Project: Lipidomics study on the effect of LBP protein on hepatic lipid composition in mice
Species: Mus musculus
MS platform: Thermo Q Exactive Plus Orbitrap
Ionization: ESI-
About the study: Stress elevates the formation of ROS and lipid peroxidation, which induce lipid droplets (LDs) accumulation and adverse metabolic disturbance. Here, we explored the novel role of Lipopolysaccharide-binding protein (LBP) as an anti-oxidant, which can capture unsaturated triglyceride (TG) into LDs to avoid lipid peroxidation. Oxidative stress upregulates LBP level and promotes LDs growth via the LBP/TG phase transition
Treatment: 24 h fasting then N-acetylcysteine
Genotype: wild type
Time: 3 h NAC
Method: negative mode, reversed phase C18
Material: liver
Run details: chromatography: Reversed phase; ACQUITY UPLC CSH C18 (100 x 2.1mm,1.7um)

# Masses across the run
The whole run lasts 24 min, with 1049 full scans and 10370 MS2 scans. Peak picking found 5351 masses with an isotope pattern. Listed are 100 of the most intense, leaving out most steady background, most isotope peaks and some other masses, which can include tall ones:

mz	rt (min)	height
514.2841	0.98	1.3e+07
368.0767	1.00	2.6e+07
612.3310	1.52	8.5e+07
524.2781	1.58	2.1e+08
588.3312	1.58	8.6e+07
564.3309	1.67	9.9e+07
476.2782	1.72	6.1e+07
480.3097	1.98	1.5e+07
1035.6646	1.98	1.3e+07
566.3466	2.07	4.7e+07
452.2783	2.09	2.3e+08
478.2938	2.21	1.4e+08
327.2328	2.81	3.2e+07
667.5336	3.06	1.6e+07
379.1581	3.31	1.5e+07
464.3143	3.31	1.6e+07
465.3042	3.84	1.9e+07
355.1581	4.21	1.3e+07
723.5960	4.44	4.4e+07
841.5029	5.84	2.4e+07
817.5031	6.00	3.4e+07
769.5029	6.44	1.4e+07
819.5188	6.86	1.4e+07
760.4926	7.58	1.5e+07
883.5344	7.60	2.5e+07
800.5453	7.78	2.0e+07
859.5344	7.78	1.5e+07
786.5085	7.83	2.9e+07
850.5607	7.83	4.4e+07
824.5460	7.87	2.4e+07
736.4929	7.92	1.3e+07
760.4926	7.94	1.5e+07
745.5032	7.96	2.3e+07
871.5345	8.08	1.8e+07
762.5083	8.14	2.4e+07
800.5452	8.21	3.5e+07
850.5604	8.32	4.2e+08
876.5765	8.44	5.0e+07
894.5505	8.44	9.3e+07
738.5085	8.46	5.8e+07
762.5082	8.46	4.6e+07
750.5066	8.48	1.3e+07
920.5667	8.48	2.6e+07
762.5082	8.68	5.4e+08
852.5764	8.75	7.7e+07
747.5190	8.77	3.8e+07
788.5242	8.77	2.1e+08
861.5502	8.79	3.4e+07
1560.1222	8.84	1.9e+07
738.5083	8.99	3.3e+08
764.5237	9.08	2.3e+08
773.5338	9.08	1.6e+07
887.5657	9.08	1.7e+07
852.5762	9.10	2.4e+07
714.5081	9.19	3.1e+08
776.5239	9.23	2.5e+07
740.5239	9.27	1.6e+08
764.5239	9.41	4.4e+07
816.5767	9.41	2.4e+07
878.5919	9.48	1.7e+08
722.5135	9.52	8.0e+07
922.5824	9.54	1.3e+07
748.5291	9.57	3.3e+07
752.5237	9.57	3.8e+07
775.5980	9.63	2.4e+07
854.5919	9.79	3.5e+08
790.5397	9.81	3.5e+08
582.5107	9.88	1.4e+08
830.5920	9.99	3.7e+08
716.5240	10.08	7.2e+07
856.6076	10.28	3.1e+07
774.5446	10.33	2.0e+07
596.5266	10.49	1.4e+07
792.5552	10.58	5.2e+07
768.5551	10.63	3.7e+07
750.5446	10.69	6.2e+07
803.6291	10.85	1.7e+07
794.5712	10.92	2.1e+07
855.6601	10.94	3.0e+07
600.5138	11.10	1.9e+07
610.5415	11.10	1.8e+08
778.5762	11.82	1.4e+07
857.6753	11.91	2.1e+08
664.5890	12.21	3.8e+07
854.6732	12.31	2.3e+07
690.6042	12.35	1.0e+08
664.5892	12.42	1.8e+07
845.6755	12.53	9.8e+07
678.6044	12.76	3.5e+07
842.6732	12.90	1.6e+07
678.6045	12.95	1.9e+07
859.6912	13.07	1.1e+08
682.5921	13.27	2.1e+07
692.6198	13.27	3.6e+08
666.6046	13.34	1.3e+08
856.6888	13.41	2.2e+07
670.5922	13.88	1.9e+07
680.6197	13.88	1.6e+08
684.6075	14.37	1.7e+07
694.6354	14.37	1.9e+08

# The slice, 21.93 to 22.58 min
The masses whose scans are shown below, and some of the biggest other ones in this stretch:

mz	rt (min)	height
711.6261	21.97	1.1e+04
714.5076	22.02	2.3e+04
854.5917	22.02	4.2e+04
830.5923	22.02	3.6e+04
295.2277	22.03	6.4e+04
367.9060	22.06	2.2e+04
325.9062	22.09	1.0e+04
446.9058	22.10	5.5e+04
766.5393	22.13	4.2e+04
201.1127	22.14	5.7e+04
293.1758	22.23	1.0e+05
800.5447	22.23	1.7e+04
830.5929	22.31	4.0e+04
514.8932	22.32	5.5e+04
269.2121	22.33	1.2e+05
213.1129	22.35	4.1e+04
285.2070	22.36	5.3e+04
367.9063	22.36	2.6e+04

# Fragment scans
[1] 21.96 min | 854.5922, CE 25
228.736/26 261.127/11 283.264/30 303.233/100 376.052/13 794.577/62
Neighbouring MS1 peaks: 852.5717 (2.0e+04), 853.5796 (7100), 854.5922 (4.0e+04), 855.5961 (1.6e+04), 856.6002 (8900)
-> Lipid PC 38:4 (C46H84NO8P, [M+HCOO]-); chains and positions are not fixed. (p = 0.94).
Peaks:
  283.264 = C18H35O2-
  303.233 = C20H31O2-

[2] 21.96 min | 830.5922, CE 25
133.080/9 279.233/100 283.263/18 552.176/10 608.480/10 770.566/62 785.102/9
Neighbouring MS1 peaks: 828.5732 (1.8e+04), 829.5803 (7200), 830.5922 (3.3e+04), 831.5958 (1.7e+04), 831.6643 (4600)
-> PC 18:0_18:2, C44H84NO8P, [M+HCOO]-; phosphatidylcholine by its class-specific fragments.
Peaks:
  279.233 = C18H31O2-
  283.263 = C18H35O2-
  608.480 = C36H67NO4P-

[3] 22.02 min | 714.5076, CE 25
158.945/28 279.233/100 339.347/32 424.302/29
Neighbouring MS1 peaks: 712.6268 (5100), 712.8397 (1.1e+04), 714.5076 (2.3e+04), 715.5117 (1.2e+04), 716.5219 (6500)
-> Probably PE 34:2, C39H74NO8P, as [M-H]-. (p = 0.75).
Peaks:
  279.233 = C18H31O2-

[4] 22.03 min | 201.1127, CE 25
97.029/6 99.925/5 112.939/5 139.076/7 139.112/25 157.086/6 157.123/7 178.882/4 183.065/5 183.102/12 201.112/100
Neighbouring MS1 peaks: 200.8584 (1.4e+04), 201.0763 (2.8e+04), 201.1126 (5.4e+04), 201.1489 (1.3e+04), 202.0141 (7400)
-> Tentative composition C10H17O4-. The spectrum may be mixed.

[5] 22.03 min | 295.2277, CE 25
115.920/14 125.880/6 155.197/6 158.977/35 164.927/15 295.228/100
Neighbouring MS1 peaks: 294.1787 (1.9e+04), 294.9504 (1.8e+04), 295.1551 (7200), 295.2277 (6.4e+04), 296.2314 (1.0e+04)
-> Likely inorganic or metal-containing ion. A better scan would help confirm this. (p = 0.78)

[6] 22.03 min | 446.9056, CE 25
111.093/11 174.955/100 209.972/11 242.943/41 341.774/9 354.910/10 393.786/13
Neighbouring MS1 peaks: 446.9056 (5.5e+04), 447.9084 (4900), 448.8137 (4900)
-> Likely inorganic or metal-containing ion. (p = 0.65)

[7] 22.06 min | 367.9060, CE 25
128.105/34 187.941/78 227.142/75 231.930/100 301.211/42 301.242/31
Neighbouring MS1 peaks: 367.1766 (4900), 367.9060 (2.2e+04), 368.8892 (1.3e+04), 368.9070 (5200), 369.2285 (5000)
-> Likely inorganic or metal-containing ion. (p = 0.80)

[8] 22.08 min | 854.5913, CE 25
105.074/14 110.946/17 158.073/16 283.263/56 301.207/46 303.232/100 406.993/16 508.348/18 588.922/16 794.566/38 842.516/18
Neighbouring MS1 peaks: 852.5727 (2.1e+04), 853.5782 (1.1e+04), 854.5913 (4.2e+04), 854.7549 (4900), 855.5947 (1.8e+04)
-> Fragments are those of a phosphatidylcholine. Mass fits PC 18:0_20:4, C46H84NO8P, as [M+HCOO]-. Double-bond positions are not determined.
Peaks:
  283.263 = C18H35O2-
  303.232 = C20H31O2-

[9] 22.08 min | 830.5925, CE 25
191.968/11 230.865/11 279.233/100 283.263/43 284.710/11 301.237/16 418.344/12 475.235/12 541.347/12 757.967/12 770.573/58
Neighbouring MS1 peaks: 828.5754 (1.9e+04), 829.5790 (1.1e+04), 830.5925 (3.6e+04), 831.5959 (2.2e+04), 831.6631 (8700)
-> PC 18:0_18:2, C44H84NO8P, [M+HCOO]-; phosphatidylcholine by its class-specific fragments.
Peaks:
  279.233 = C18H31O2-
  283.263 = C18H35O2-
  418.344 = C23H49NO3P-

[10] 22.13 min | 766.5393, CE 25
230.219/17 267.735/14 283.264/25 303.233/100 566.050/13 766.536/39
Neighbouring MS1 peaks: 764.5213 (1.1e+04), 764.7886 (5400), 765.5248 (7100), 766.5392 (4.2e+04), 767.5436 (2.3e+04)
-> Lipid PE 38:4 (C43H78NO8P, [M-H]-); chains and positions are not fixed. (p = 0.91).
Peaks:
  283.264 = C18H35O2-
  303.233 = C20H31O2-
  766.536 = C43H77NO8P- (precursor)

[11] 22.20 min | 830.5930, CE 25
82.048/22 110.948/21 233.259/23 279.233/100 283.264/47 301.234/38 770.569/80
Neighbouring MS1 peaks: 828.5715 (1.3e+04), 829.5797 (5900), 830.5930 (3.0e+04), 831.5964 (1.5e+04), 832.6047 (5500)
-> Level 3: PC 18:0_18:2 | C44H84NO8P | [M+HCOO]-. Double-bond positions are not determined.
Peaks:
  279.233 = C18H31O2-
  283.264 = C18H35O2-
  770.569 = C43H81NO8P- (loss of C2H4O2)

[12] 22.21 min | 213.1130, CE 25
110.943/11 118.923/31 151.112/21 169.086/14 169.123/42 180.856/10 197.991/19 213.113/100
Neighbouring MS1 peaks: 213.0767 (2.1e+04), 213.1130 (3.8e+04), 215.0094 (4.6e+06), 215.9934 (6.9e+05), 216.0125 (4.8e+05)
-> Tentative composition C11H17O4-. (p = 0.80) The spectrum may be mixed.
Peaks:
  151.112 = C10H15O- (loss of CH2O3)
  169.086 = C9H13O3- (loss of C2H4O)
  169.123 = C10H17O2- (loss of CO2)
  213.113 = C11H17O4- (precursor)

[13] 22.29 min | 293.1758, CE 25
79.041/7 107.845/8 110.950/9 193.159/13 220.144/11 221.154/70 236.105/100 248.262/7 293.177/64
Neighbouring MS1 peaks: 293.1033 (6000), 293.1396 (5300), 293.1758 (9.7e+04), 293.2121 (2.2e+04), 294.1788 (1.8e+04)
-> Composition C17H25O4-; not identified further. (p = 1.00).
Peaks:
  193.159 = C13H21O-
  221.154 = C14H21O2- (loss of C3H4O2)
  236.105 = C13H16O4-•
  293.177 = C17H25O4- (precursor)

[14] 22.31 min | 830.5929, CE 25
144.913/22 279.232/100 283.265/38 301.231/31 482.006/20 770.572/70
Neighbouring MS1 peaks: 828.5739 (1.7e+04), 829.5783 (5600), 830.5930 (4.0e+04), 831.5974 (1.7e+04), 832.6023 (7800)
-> Fragments are those of a phosphatidylcholine. Mass fits PC 18:0_18:2, C44H84NO8P, as [M+HCOO]-. Chain lengths come from the fragments; sn-positions and double-bond positions are open.
Peaks:
  279.232 = C18H31O2-
  283.265 = C18H35O2-
  770.572 = C43H81NO8P- (loss of C2H4O2)

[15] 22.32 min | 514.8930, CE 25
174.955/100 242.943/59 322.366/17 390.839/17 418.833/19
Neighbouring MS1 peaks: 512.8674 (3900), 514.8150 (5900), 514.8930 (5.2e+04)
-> Likely inorganic or metal-containing ion. A better scan would help confirm this. (p = 0.78)

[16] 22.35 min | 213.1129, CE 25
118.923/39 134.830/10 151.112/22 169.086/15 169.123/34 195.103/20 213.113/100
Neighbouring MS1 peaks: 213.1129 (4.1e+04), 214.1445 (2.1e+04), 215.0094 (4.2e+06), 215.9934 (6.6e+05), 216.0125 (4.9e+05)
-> Tentative composition C11H17O4-. The spectrum may be mixed.

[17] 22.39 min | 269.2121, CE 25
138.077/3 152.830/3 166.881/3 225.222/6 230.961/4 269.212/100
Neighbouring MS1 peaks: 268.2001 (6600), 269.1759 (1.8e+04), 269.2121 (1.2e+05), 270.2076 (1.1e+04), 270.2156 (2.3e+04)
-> Composition C16H29O3-; not identified further. A better scan would help confirm this.

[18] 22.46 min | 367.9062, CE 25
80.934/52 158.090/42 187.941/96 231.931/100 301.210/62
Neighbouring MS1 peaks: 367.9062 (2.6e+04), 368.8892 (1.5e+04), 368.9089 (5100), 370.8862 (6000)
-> Likely inorganic or metal-containing ion. (p = 0.65)

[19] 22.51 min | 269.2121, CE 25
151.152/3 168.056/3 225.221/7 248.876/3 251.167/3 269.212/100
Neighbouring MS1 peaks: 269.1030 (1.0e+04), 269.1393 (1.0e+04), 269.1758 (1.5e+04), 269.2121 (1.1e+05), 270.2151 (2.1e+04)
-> Tentative composition C16H29O3-.

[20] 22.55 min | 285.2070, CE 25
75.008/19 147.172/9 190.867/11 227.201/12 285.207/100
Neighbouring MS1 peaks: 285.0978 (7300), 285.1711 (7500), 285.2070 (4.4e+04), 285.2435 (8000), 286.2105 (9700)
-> Tentative composition C16H29O4-.

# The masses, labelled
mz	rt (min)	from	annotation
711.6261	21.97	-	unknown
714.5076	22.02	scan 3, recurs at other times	likely PE 34:2, C39H74NO8P [M-H]- (perhaps background, or a peak's tail)
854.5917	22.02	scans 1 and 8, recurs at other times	PC 38:4, C46H84NO8P [M+HCOO]- (perhaps background, or a peak's tail)
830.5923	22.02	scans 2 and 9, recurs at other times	PC 18:0_18:2, C44H84NO8P [M+HCOO]- (perhaps background, or a peak's tail)
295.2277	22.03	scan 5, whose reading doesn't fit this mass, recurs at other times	unknown (perhaps background, or a peak's tail)
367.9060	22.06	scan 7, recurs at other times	probably an inorganic or metal-containing ion (perhaps background, or a peak's tail)
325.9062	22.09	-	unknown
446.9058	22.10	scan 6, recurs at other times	probably an inorganic or metal-containing ion (perhaps background, or a peak's tail)
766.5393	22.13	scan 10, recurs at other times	PE 38:4, C43H78NO8P [M-H]- (perhaps background, or a peak's tail)
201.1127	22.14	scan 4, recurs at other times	tentatively C10H17O4- (the spectrum may be mixed) (perhaps background, or a peak's tail)
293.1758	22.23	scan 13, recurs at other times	C17H25O4- (perhaps background, or a peak's tail)
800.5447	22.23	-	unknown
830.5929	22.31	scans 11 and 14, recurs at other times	PC 18:0_18:2, C44H84NO8P [M+HCOO]- (perhaps background, or a peak's tail)
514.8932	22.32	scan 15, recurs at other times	probably an inorganic or metal-containing ion (perhaps background, or a peak's tail)
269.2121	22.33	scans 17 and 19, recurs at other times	probably C16H29O3- (perhaps background, or a peak's tail)
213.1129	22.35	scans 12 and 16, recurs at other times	tentatively C11H17O4- (the spectrum may be mixed) (perhaps background, or a peak's tail)
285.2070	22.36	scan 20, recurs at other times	tentatively C16H29O4- (perhaps background, or a peak's tail)
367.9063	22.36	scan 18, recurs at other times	probably an inorganic or metal-containing ion (perhaps background, or a peak's tail)